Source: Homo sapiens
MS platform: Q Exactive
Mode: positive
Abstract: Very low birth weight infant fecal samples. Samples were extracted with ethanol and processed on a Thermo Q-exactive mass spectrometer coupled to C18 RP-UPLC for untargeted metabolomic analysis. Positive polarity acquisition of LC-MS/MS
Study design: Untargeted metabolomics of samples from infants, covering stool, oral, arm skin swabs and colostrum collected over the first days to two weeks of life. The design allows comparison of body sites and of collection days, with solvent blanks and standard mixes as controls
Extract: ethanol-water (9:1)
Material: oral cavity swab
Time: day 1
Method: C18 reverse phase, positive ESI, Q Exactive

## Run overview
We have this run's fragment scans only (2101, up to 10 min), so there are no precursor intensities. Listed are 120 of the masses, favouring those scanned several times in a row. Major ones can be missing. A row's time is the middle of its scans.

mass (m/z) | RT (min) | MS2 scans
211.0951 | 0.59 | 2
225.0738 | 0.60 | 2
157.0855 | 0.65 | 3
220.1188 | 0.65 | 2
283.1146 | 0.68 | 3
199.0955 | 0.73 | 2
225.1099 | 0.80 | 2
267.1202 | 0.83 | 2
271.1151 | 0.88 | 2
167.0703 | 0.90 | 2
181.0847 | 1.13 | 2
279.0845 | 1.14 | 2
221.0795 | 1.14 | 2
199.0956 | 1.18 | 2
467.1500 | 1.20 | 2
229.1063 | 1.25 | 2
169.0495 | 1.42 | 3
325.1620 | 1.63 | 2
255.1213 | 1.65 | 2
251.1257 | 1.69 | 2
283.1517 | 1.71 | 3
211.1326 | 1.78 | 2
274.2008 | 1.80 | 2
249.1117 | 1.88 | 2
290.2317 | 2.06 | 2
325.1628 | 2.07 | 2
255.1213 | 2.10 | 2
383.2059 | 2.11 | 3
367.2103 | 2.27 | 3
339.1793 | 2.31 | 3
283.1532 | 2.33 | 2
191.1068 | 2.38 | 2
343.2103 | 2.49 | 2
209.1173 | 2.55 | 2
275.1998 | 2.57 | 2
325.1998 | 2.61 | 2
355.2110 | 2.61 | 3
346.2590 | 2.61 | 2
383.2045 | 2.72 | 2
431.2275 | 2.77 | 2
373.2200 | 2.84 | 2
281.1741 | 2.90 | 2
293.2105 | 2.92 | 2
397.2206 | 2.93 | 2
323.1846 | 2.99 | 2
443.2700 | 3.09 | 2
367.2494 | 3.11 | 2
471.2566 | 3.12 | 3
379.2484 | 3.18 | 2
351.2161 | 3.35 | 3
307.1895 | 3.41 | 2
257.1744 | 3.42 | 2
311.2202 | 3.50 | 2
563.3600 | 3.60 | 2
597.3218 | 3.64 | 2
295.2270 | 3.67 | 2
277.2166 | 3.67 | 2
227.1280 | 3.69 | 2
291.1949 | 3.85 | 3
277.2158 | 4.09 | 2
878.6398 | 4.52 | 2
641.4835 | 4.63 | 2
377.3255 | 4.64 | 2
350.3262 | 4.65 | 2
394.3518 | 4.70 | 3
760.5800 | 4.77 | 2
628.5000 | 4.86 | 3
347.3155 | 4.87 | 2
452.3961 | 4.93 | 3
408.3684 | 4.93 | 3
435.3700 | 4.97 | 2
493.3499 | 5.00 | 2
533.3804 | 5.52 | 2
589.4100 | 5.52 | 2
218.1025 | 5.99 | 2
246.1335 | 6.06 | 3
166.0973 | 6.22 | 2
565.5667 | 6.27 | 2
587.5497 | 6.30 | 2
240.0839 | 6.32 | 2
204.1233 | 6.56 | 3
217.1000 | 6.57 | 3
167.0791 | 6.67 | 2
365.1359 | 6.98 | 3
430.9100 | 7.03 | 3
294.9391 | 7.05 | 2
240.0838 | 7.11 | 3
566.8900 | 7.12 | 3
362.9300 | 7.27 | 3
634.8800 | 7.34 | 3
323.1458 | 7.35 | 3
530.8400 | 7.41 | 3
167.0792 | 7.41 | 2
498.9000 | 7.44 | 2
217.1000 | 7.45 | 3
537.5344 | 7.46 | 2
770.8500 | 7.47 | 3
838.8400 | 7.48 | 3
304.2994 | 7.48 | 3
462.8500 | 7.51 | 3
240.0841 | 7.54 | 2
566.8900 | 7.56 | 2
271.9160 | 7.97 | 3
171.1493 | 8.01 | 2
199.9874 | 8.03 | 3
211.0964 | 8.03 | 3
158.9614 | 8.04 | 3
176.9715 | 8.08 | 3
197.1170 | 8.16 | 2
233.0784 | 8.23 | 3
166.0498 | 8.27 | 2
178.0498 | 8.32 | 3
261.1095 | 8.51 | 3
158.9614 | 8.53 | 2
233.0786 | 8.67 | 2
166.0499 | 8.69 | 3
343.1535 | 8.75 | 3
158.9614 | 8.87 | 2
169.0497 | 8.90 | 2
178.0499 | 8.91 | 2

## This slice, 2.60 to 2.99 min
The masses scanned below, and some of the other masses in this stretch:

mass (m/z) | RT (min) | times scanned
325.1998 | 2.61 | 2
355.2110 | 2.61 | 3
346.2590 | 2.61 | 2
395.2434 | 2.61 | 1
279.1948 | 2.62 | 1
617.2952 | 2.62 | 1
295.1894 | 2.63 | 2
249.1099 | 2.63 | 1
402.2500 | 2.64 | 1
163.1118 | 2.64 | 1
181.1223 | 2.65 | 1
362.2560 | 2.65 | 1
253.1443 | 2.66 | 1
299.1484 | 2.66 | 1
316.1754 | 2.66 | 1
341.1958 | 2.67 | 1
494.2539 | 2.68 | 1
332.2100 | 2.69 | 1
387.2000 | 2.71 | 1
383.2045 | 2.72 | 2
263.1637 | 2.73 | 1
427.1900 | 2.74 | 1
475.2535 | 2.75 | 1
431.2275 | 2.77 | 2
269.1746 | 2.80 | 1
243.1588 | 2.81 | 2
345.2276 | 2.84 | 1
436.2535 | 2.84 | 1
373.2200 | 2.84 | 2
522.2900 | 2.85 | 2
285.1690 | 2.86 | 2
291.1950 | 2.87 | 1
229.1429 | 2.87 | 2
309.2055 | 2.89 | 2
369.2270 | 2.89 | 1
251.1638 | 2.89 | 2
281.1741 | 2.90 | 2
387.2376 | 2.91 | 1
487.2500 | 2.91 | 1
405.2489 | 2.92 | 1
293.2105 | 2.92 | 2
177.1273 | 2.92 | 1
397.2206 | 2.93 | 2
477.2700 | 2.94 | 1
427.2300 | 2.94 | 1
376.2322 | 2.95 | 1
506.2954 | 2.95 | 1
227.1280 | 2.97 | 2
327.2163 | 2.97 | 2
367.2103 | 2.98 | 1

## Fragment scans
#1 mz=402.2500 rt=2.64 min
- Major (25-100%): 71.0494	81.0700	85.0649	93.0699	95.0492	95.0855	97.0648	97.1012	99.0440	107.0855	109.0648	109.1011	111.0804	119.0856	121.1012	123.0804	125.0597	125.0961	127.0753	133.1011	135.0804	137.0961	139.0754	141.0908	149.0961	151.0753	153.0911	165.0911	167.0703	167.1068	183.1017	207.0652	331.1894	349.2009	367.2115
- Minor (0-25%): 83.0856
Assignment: Likely formula C20H32O7 ([M+NH4]+, ion C20H36NO7+). (p = 0.98).
Peak formulas, by exact mass:
367.2115 C20H31O6+ loss of H2O + NH3
349.2009 C20H29O5+ loss of 2 H2O + NH3
331.1894 C20H27O4+
207.0652 C11H11O4+
183.1017 C10H15O3+
167.1068 C10H15O2+
167.0703 C9H11O3+
165.0911 C10H13O2+
153.0911 C9H13O2+
151.0753 C9H11O2+
141.0908 C8H13O2+
139.0754 C8H11O2+
137.0961 C9H13O+
127.0753 C7H11O2+
125.0597 C7H9O2+
119.0856 C9H11+
111.0804 C7H11O+
109.1011 C8H13+
109.0648 C7H9O+
107.0855 C8H11+
99.0440 C5H7O2+
97.1012 C7H13+
97.0648 C6H9O+
95.0855 C7H11+
95.0492 C6H7O+
93.0699 C7H9+
85.0649 C5H9O+
83.0856 C6H11+
81.0700 C6H9+
71.0494 C4H7O+

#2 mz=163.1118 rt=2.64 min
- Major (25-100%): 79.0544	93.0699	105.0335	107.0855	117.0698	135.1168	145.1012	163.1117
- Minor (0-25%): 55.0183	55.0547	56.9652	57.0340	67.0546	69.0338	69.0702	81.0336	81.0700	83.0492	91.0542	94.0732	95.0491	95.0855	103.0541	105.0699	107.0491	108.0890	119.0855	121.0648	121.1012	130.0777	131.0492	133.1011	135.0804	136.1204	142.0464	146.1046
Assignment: Composition C11H15O+; not identified further. (p = 1.00).
Peak formulas, by exact mass:
163.1117 C11H15O+ (precursor)
145.1012 C11H13+ loss of H2O
135.1168 C10H15+ loss of CO
130.0777 C10H10+•
121.0648 C8H9O+ loss of C3H6
119.0855 C9H11+ loss of C2H4O
117.0698 C9H9+ loss of C2H6O
107.0855 C8H11+ loss of C3H4O
107.0491 C7H7O+ loss of C4H8
105.0699 C8H9+ loss of C3H6O
105.0335 C7H5O+ loss of C4H10
103.0541 C8H7+ loss of C3H8O
95.0855 C7H11+ loss of C4H4O
95.0491 C6H7O+ loss of C5H8
93.0699 C7H9+ loss of C4H6O
91.0542 C7H7+ loss of C4H8O
83.0492 C5H7O+ loss of C6H8
81.0700 C6H9+ loss of C5H6O
81.0336 C5H5O+ loss of C6H10
79.0544 C6H7+ loss of C5H8O
69.0702 C5H9+ loss of C6H6O
69.0338 C4H5O+ loss of C7H10
67.0546 C5H7+ loss of C6H8O
57.0340 C3H5O+
55.0547 C4H7+
55.0183 C3H3O+

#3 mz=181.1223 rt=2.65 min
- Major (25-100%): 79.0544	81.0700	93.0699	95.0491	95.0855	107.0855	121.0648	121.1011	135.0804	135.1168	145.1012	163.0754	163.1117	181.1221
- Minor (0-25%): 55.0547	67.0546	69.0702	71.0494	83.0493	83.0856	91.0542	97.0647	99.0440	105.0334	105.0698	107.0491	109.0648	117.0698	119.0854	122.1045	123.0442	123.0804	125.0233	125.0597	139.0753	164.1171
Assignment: Composition C11H17O2+; not identified further. (p = 1.00).
Peak formulas, by exact mass:
181.1221 C11H17O2+ (precursor)
163.1117 C11H15O+ loss of H2O
145.1012 C11H13+ loss of 2 H2O
139.0753 C8H11O2+ loss of C3H6
135.1168 C10H15+ loss of CH2O2
125.0597 C7H9O2+ loss of C4H8
123.0442 C7H7O2+ loss of C4H10
121.0648 C8H9O+ loss of C3H8O
119.0854 C9H11+ loss of C2H6O2
117.0698 C9H9+
109.0648 C7H9O+ loss of C4H8O
107.0855 C8H11+ loss of C3H6O2
107.0491 C7H7O+ loss of C4H10O
105.0698 C8H9+ loss of C3H8O2
99.0440 C5H7O2+ loss of C6H10
97.0647 C6H9O+ loss of C5H8O
95.0855 C7H11+ loss of C4H6O2
95.0491 C6H7O+ loss of C5H10O
93.0699 C7H9+ loss of C4H8O2
91.0542 C7H7+ loss of C4H10O2
83.0856 C6H11+ loss of C5H6O2
83.0493 C5H7O+ loss of C6H10O
81.0700 C6H9+
79.0544 C6H7+
71.0494 C4H7O+
69.0702 C5H9+
67.0546 C5H7+
55.0547 C4H7+

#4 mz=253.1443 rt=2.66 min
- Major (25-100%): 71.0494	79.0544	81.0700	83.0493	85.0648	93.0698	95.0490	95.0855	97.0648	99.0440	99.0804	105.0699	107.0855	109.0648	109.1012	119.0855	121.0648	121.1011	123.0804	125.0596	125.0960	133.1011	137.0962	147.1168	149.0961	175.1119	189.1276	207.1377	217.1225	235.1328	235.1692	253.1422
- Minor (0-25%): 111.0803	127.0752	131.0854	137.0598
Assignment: Composition C14H21O4+; not identified further. (p = 1.00).
Peak formulas, by exact mass:
253.1422 C14H21O4+ (precursor)
235.1328 C14H19O3+ loss of H2O
217.1225 C14H17O2+ loss of 2 H2O
207.1377 C13H19O2+ loss of CH2O2
189.1276 C13H17O+ loss of CH2O2 + H2O
175.1119 C12H15O+ loss of C2H6O3
147.1168 C11H15+
137.0962 C9H13O+
137.0598 C8H9O2+
131.0854 C10H11+
127.0752 C7H11O2+
125.0596 C7H9O2+
121.0648 C8H9O+
119.0855 C9H11+
111.0803 C7H11O+
109.1012 C8H13+
109.0648 C7H9O+
107.0855 C8H11+
105.0699 C8H9+
99.0804 C6H11O+
99.0440 C5H7O2+
97.0648 C6H9O+
95.0855 C7H11+
95.0490 C6H7O+
93.0698 C7H9+
85.0648 C5H9O+
83.0493 C5H7O+
81.0700 C6H9+
79.0544 C6H7+
71.0494 C4H7O+

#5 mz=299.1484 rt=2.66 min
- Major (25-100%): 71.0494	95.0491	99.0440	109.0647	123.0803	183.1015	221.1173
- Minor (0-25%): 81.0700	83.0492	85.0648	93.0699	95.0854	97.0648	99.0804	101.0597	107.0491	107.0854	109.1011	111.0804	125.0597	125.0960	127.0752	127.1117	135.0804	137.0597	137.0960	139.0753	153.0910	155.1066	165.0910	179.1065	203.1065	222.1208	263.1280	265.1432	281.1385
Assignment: Tentative composition C15H23O6+. (p = 0.81).
Peak formulas, by exact mass:
281.1385 C15H21O5+ loss of H2O
263.1280 C15H19O4+ loss of 2 H2O
221.1173 C13H17O3+ loss of C2H6O3
203.1065 C13H15O2+
183.1015 C10H15O3+
179.1065 C11H15O2+
165.0910 C10H13O2+
155.1066 C9H15O2+
153.0910 C9H13O2+
139.0753 C8H11O2+
137.0960 C9H13O+
137.0597 C8H9O2+
127.1117 C8H15O+
127.0752 C7H11O2+
125.0597 C7H9O2+
111.0804 C7H11O+
109.1011 C8H13+
109.0647 C7H9O+
107.0854 C8H11+
107.0491 C7H7O+
101.0597 C5H9O2+
99.0804 C6H11O+
99.0440 C5H7O2+
97.0648 C6H9O+
95.0854 C7H11+
95.0491 C6H7O+
93.0699 C7H9+
85.0648 C5H9O+
83.0492 C5H7O+
81.0700 C6H9+
71.0494 C4H7O+

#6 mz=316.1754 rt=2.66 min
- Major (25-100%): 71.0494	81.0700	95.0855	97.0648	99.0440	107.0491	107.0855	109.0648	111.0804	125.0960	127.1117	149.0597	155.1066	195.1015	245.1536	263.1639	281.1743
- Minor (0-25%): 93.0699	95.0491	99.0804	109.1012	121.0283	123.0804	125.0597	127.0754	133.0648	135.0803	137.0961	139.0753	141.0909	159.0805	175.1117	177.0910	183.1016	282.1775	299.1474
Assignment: Likely formula C15H22O6 ([M+NH4]+, ion C15H26NO6+). (p = 0.96).
Peak formulas, by exact mass:
299.1474 C15H23O6+ loss of NH3
195.1015 C11H15O3+
183.1016 C10H15O3+
175.1117 C12H15O+
159.0805 C11H11O+
155.1066 C9H15O2+
149.0597 C9H9O2+
141.0909 C8H13O2+
139.0753 C8H11O2+
137.0961 C9H13O+
133.0648 C9H9O+
127.1117 C8H15O+
127.0754 C7H11O2+
125.0597 C7H9O2+
121.0283 C7H5O2+
111.0804 C7H11O+
109.1012 C8H13+
109.0648 C7H9O+
107.0855 C8H11+
107.0491 C7H7O+
99.0804 C6H11O+
99.0440 C5H7O2+
97.0648 C6H9O+
95.0855 C7H11+
95.0491 C6H7O+
93.0699 C7H9+
81.0700 C6H9+
71.0494 C4H7O+

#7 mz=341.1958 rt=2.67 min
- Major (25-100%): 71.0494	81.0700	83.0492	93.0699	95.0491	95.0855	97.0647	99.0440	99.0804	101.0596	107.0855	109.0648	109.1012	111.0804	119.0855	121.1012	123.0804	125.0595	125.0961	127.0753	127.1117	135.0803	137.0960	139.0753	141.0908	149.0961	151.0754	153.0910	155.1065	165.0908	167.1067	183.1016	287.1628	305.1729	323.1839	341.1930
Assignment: Composition C18H29O6+; not identified further. (p = 0.98).
Peak formulas, by exact mass:
341.1930 C18H29O6+ (precursor)
323.1839 C18H27O5+ loss of H2O
305.1729 C18H25O4+ loss of 2 H2O
287.1628 C18H23O3+ loss of 3 H2O
183.1016 C10H15O3+
167.1067 C10H15O2+
165.0908 C10H13O2+
155.1065 C9H15O2+
153.0910 C9H13O2+
151.0754 C9H11O2+
141.0908 C8H13O2+
139.0753 C8H11O2+
137.0960 C9H13O+
127.1117 C8H15O+
127.0753 C7H11O2+
125.0595 C7H9O2+
119.0855 C9H11+
111.0804 C7H11O+
109.1012 C8H13+
109.0648 C7H9O+
107.0855 C8H11+
101.0596 C5H9O2+
99.0804 C6H11O+
99.0440 C5H7O2+
97.0647 C6H9O+
95.0855 C7H11+
95.0491 C6H7O+
93.0699 C7H9+
83.0492 C5H7O+
81.0700 C6H9+
71.0494 C4H7O+

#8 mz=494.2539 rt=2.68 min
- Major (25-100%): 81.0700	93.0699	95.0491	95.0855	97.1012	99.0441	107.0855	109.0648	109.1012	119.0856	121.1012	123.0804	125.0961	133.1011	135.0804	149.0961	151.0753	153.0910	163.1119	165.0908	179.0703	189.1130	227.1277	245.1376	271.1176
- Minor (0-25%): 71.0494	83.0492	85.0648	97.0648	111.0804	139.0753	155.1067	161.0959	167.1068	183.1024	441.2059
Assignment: Tentative composition C26H40NO6S+. This scan alone may not settle the call. (p = 0.65).
Peak formulas, by exact mass:
271.1176 C13H19O6+
245.1376 C12H21O5+
227.1277 C12H19O4+
189.1130 C9H17O4+
183.1024 C10H15O3+
179.0703 C10H11O3+
167.1068 C10H15O2+
165.0908 C10H13O2+
163.1119 C11H15O+
161.0959 C11H13O+
155.1067 C9H15O2+
153.0910 C9H13O2+
151.0753 C9H11O2+
139.0753 C8H11O2+
119.0856 C9H11+
111.0804 C7H11O+
109.1012 C8H13+
109.0648 C7H9O+
107.0855 C8H11+
99.0441 C5H7O2+
97.1012 C7H13+
97.0648 C6H9O+
95.0855 C7H11+
95.0491 C6H7O+
93.0699 C7H9+
85.0648 C5H9O+
83.0492 C5H7O+
81.0700 C6H9+
71.0494 C4H7O+

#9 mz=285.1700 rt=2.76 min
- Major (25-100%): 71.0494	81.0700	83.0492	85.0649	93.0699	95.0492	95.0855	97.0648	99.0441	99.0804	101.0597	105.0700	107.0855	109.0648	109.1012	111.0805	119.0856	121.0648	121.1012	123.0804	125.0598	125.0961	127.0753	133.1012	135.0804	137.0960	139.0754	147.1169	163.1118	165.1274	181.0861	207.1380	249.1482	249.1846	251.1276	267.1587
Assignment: Composition C15H25O5+; not identified further. (p = 1.00).
Peak formulas, by exact mass:
267.1587 C15H23O4+ loss of H2O
251.1276 C14H19O4+
249.1482 C15H21O3+ loss of 2 H2O
207.1380 C13H19O2+ loss of C2H6O3
181.0861 C10H13O3+
165.1274 C11H17O+
163.1118 C11H15O+
147.1169 C11H15+
139.0754 C8H11O2+
137.0960 C9H13O+
127.0753 C7H11O2+
125.0598 C7H9O2+
121.0648 C8H9O+
119.0856 C9H11+
111.0805 C7H11O+
109.1012 C8H13+
109.0648 C7H9O+
107.0855 C8H11+
105.0700 C8H9+
101.0597 C5H9O2+
99.0804 C6H11O+
99.0441 C5H7O2+
97.0648 C6H9O+
95.0855 C7H11+
95.0492 C6H7O+
93.0699 C7H9+
85.0649 C5H9O+
83.0492 C5H7O+
81.0700 C6H9+
71.0494 C4H7O+

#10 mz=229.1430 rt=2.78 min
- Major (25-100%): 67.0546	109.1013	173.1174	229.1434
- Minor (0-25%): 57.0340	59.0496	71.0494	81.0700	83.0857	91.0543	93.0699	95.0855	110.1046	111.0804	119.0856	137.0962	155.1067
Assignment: Composition C12H21O4+; not identified further. (p = 1.00).
Peak formulas, by exact mass:
229.1434 C12H21O4+ (precursor)
173.1174 C9H17O3+ loss of C3H4O
155.1067 C9H15O2+ loss of C3H6O2
137.0962 C9H13O+ loss of C3H8O3
119.0856 C9H11+
111.0804 C7H11O+
109.1013 C8H13+
95.0855 C7H11+
93.0699 C7H9+
91.0543 C7H7+
83.0857 C6H11+
81.0700 C6H9+
71.0494 C4H7O+
67.0546 C5H7+
59.0496 C3H7O+
57.0340 C3H5O+

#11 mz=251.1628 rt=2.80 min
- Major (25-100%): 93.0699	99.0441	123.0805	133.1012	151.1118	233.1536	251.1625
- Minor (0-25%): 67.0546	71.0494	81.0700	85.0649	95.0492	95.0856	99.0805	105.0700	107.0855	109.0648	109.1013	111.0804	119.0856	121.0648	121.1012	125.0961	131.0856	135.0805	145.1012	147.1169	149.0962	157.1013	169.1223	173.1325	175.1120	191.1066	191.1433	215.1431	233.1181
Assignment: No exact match. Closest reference: Dihydroartemisinin, CC1CCC2C(C)C(O)OC3OC4(C)CCC1C32OO4 ([M+H-2H2O]+ 249.1485), shifted by +2.0157 (+H2). Ion formula C15H23O3+. Treat the relationship as a lead only.
Peak formulas, by exact mass:
251.1625 C15H23O3+ (precursor)
233.1536 C15H21O2+ loss of H2O
215.1431 C15H19O+ loss of 2 H2O
191.1433 C13H19O+ loss of C2H4O2
191.1066 C12H15O2+ loss of C3H8O
175.1120 C12H15O+ loss of C3H8O2
173.1325 C13H17+ loss of C2H6O3
157.1013 C12H13+
151.1118 C10H15O+
147.1169 C11H15+
145.1012 C11H13+
131.0856 C10H11+
121.0648 C8H9O+
119.0856 C9H11+
111.0804 C7H11O+
109.1013 C8H13+
109.0648 C7H9O+
107.0855 C8H11+
105.0700 C8H9+
99.0805 C6H11O+
95.0856 C7H11+
95.0492 C6H7O+
93.0699 C7H9+
85.0649 C5H9O+
81.0700 C6H9+
71.0494 C4H7O+
67.0546 C5H7+

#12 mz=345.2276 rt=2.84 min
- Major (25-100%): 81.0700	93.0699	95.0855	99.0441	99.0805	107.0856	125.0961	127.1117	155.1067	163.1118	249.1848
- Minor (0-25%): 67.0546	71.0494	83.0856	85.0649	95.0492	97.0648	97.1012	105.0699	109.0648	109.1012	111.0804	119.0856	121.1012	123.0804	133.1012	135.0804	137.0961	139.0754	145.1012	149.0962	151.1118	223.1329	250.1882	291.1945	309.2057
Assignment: Composition C18H33O6+; not identified further. (p = 0.94).
Peak formulas, by exact mass:
309.2057 C18H29O4+ loss of 2 H2O
291.1945 C18H27O3+ loss of 3 H2O
249.1848 C16H25O2+
163.1118 C11H15O+
155.1067 C9H15O2+
151.1118 C10H15O+
145.1012 C11H13+
139.0754 C8H11O2+
137.0961 C9H13O+
127.1117 C8H15O+
119.0856 C9H11+
111.0804 C7H11O+
109.1012 C8H13+
109.0648 C7H9O+
107.0856 C8H11+
105.0699 C8H9+
99.0805 C6H11O+
99.0441 C5H7O2+
97.1012 C7H13+
97.0648 C6H9O+
95.0855 C7H11+
95.0492 C6H7O+
93.0699 C7H9+
85.0649 C5H9O+
83.0856 C6H11+
81.0700 C6H9+
71.0494 C4H7O+
67.0546 C5H7+

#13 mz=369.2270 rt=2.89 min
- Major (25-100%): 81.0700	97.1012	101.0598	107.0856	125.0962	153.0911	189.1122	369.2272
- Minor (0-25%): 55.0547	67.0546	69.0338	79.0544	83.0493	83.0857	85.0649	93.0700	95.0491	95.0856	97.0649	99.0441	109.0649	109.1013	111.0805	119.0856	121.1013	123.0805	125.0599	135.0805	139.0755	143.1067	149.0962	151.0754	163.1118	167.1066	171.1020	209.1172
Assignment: Level 3: related to the [M+H-H2O]+ ion of 2-[5-[2-[2-[5-(2-oxopropyl)oxolan-2-yl]propanoyloxy]butyl]oxolan-2-yl]propanoic acid, CCC(CC1CCC(C(C)C(=O)O)O1)OC(=O)C(C)C1CCC(CC(C)=O)O1, with -C (-12.0000 Da). Ion formula C20H33O6+. The scaffold is a hypothesis.
Peak formulas, by exact mass:
369.2272 C20H33O6+ (precursor)
189.1122 C9H17O4+
171.1020 C9H15O3+
163.1118 C11H15O+
153.0911 C9H13O2+
139.0755 C8H11O2+
125.0599 C7H9O2+
119.0856 C9H11+
111.0805 C7H11O+
109.1013 C8H13+
109.0649 C7H9O+
107.0856 C8H11+
101.0598 C5H9O2+
99.0441 C5H7O2+
97.1012 C7H13+
97.0649 C6H9O+
95.0856 C7H11+
95.0491 C6H7O+
93.0700 C7H9+
85.0649 C5H9O+
83.0857 C6H11+
83.0493 C5H7O+
81.0700 C6H9+
79.0544 C6H7+
69.0338 C4H5O+
67.0546 C5H7+
55.0547 C4H7+

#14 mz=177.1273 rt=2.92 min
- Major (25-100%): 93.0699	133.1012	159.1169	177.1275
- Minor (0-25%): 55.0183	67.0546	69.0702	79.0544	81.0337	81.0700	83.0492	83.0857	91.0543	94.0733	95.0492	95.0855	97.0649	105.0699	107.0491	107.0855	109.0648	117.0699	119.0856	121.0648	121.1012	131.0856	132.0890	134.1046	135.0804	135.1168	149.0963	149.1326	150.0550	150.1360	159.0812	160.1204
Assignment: Composition C12H17O+; not identified further. (p = 1.00).
Peak formulas, by exact mass:
177.1275 C12H17O+ (precursor)
159.1169 C12H15+ loss of H2O
149.1326 C11H17+ loss of CO
135.1168 C10H15+ loss of C2H2O
131.0856 C10H11+ loss of C2H6O
121.0648 C8H9O+ loss of C4H8
119.0856 C9H11+ loss of C3H6O
117.0699 C9H9+ loss of C3H8O
109.0648 C7H9O+ loss of C5H8
107.0855 C8H11+ loss of C4H6O
107.0491 C7H7O+ loss of C5H10
105.0699 C8H9+ loss of C4H8O
97.0649 C6H9O+ loss of C6H8
95.0855 C7H11+ loss of C5H6O
95.0492 C6H7O+ loss of C6H10
93.0699 C7H9+ loss of C5H8O
91.0543 C7H7+ loss of C5H10O
83.0857 C6H11+ loss of C6H6O
83.0492 C5H7O+ loss of C7H10
81.0700 C6H9+ loss of C6H8O
81.0337 C5H5O+ loss of C7H12
79.0544 C6H7+ loss of C6H10O
69.0702 C5H9+
67.0546 C5H7+
55.0183 C3H3O+

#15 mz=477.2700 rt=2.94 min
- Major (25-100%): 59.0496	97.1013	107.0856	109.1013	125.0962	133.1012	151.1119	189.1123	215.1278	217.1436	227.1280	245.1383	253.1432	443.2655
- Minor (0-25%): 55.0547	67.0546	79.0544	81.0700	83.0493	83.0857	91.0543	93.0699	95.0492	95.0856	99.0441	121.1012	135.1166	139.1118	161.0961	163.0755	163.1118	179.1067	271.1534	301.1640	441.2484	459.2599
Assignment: Tentative composition C23H41O10+. This ion alone may not settle the call. (p = 0.69).
Peak formulas, by exact mass:
459.2599 C23H39O9+ loss of H2O
441.2484 C23H37O8+ loss of 2 H2O
301.1640 C15H25O6+
271.1534 C14H23O5+
253.1432 C14H21O4+
245.1383 C12H21O5+
227.1280 C12H19O4+
217.1436 C11H21O4+
215.1278 C11H19O4+
189.1123 C9H17O4+
179.1067 C11H15O2+
163.1118 C11H15O+
163.0755 C10H11O2+
161.0961 C11H13O+
151.1119 C10H15O+
139.1118 C9H15O+
135.1166 C10H15+
109.1013 C8H13+
107.0856 C8H11+
99.0441 C5H7O2+
97.1013 C7H13+
95.0856 C7H11+
95.0492 C6H7O+
93.0699 C7H9+
91.0543 C7H7+
83.0857 C6H11+
83.0493 C5H7O+
81.0700 C6H9+
79.0544 C6H7+
67.0546 C5H7+
59.0496 C3H7O+
55.0547 C4H7+

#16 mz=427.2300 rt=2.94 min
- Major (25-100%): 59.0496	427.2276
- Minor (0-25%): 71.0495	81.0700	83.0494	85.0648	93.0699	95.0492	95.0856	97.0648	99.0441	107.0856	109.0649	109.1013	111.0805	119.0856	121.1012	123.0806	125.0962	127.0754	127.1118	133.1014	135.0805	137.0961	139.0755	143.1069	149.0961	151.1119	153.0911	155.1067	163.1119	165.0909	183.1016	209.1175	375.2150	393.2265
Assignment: Likely formula C20H36O8 ([M+Na]+, ion C20H36NaO8+). (p = 0.92).
Peak formulas, by exact mass:
427.2276 C20H36NaO8+ (precursor)
209.1175 C12H17O3+
183.1016 C10H15O3+
165.0909 C10H13O2+
163.1119 C11H15O+
155.1067 C9H15O2+
153.0911 C9H13O2+
151.1119 C10H15O+
143.1069 C8H15O2+
139.0755 C8H11O2+
137.0961 C9H13O+
127.1118 C8H15O+
127.0754 C7H11O2+
119.0856 C9H11+
111.0805 C7H11O+
109.1013 C8H13+
109.0649 C7H9O+
107.0856 C8H11+
99.0441 C5H7O2+
97.0648 C6H9O+
95.0856 C7H11+
95.0492 C6H7O+
93.0699 C7H9+
85.0648 C5H9O+
83.0494 C5H7O+
81.0700 C6H9+
71.0495 C4H7O+
59.0496 C3H7O+

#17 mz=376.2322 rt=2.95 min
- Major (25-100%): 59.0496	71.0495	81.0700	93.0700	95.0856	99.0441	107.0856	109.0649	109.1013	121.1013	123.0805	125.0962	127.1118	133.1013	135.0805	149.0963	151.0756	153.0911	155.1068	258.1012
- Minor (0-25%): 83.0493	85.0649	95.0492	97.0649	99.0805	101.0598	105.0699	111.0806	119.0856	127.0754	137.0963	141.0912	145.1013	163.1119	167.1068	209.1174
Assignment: Likely formula C18H30O7 ([M+NH4]+, ion C18H34NO7+). This scan alone may not settle the call. (p = 0.80).
Peak formulas, by exact mass:
167.1068 C10H15O2+
163.1119 C11H15O+
155.1068 C9H15O2+
153.0911 C9H13O2+
151.0756 C9H11O2+
145.1013 C11H13+
141.0912 C8H13O2+
137.0963 C9H13O+
127.1118 C8H15O+
127.0754 C7H11O2+
119.0856 C9H11+
111.0806 C7H11O+
109.1013 C8H13+
109.0649 C7H9O+
107.0856 C8H11+
105.0699 C8H9+
101.0598 C5H9O2+
99.0805 C6H11O+
99.0441 C5H7O2+
97.0649 C6H9O+
95.0856 C7H11+
95.0492 C6H7O+
93.0700 C7H9+
85.0649 C5H9O+
83.0493 C5H7O+
81.0700 C6H9+
71.0495 C4H7O+
59.0496 C3H7O+

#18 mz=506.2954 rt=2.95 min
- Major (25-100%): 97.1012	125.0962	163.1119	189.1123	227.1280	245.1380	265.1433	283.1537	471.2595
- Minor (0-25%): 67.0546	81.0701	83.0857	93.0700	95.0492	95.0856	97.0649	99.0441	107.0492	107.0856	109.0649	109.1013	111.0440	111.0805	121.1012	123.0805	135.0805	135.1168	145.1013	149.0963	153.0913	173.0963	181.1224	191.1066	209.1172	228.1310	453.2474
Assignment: Likely formula C24H40O10 ([M+NH4]+, ion C24H44NO10+). (p = 0.99).
Peak formulas, by exact mass:
471.2595 C24H39O9+ loss of H2O + NH3
453.2474 C24H37O8+ loss of 2 H2O + NH3
283.1537 C15H23O5+
265.1433 C15H21O4+
245.1380 C12H21O5+
227.1280 C12H19O4+
209.1172 C12H17O3+
191.1066 C12H15O2+
189.1123 C9H17O4+
181.1224 C11H17O2+
173.0963 C12H13O+
163.1119 C11H15O+
153.0913 C9H13O2+
145.1013 C11H13+
135.1168 C10H15+
111.0805 C7H11O+
111.0440 C6H7O2+
109.1013 C8H13+
109.0649 C7H9O+
107.0856 C8H11+
107.0492 C7H7O+
99.0441 C5H7O2+
97.1012 C7H13+
97.0649 C6H9O+
95.0856 C7H11+
95.0492 C6H7O+
93.0700 C7H9+
83.0857 C6H11+
81.0701 C6H9+
67.0546 C5H7+

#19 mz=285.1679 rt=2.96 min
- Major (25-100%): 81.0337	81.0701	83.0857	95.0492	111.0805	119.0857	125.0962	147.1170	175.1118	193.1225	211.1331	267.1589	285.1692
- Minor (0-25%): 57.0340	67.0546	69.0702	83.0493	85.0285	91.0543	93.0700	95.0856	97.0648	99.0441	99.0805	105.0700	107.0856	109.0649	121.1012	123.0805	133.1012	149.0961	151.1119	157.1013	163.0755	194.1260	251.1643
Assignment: Likely formula C15H24O5 ([M+H]+, ion C15H25O5+). (p = 0.70).
Peak formulas, by exact mass:
285.1692 C15H25O5+ (precursor)
267.1589 C15H23O4+ loss of H2O
211.1331 C12H19O3+ loss of C3H6O2
193.1225 C12H17O2+ loss of C3H8O3
175.1118 C12H15O+
157.1013 C12H13+
151.1119 C10H15O+
147.1170 C11H15+
119.0857 C9H11+
111.0805 C7H11O+
109.0649 C7H9O+
107.0856 C8H11+
105.0700 C8H9+
99.0805 C6H11O+
99.0441 C5H7O2+
97.0648 C6H9O+
95.0856 C7H11+
95.0492 C6H7O+
93.0700 C7H9+
91.0543 C7H7+
85.0285 C4H5O2+
83.0857 C6H11+
83.0493 C5H7O+
81.0701 C6H9+
81.0337 C5H5O+
69.0702 C5H9+
67.0546 C5H7+
57.0340 C3H5O+
Possible structures for C15H24O5 [M+H]+ (probability):
O=C(CCCCCCCc1ccco1)OCC(O)CO (in silico), p=0.11
CCC=CCC1C(=O)CCC1CC(=O)OCC(O)CO, p=0.10
not listed, p=0.79

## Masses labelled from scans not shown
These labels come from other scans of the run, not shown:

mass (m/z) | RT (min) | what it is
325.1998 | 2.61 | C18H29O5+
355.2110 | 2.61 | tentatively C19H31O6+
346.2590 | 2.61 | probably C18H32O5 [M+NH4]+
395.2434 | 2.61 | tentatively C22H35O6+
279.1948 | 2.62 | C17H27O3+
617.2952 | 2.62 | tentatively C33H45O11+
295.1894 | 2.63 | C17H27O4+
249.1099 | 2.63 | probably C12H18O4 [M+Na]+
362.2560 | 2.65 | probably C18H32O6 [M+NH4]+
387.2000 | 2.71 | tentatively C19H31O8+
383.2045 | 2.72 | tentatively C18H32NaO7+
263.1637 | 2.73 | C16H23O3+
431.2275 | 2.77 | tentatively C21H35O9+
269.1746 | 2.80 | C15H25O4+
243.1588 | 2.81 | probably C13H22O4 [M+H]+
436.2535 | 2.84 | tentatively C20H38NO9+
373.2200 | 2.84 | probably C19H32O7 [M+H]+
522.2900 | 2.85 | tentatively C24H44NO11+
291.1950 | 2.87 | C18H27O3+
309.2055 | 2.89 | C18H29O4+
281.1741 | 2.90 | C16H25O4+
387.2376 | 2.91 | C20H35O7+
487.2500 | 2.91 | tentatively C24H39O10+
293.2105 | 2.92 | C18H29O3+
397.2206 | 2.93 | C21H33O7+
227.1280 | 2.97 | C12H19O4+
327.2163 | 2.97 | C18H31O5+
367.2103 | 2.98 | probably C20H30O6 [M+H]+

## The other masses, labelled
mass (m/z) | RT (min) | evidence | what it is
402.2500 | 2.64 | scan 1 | probably C20H32O7 [M+NH4]+
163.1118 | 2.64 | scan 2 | C11H15O+
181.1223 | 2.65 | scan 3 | C11H17O2+
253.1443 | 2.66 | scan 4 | C14H21O4+
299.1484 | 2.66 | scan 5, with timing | probably [M+H]+ of the molecule that gives 316.1754 (C15H22O6)
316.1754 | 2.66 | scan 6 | probably C15H22O6 [M+NH4]+
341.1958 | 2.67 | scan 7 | C18H29O6+
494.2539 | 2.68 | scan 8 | tentatively C26H40NO6S+
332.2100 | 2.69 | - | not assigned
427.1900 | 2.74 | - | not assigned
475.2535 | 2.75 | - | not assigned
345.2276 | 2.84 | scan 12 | C18H33O6+
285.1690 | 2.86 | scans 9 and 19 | probably C15H24O5 [M+H]+
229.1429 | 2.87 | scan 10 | C12H21O4+
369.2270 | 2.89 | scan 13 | C20H33O6+
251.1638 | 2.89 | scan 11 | C15H23O3+
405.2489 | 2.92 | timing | probably [M+H]+ of the molecule that gives 427.2300 (C20H36O8)
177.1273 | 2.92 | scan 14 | C12H17O+
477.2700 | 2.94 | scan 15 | tentatively C23H41O10+
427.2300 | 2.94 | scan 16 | probably C20H36O8 [M+Na]+
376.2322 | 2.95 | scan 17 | probably C18H30O7 [M+NH4]+
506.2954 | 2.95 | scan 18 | probably C24H40O10 [M+NH4]+

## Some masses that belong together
- At 2.66 min, 2 masses probably come from one molecule, C15H22O6: 316.1754 [M+NH4]+ and 299.1484 [M+H]+.
- At 2.94 min, 2 masses probably come from one molecule, C20H36O8: 427.2300 [M+Na]+ and 405.2489 [M+H]+.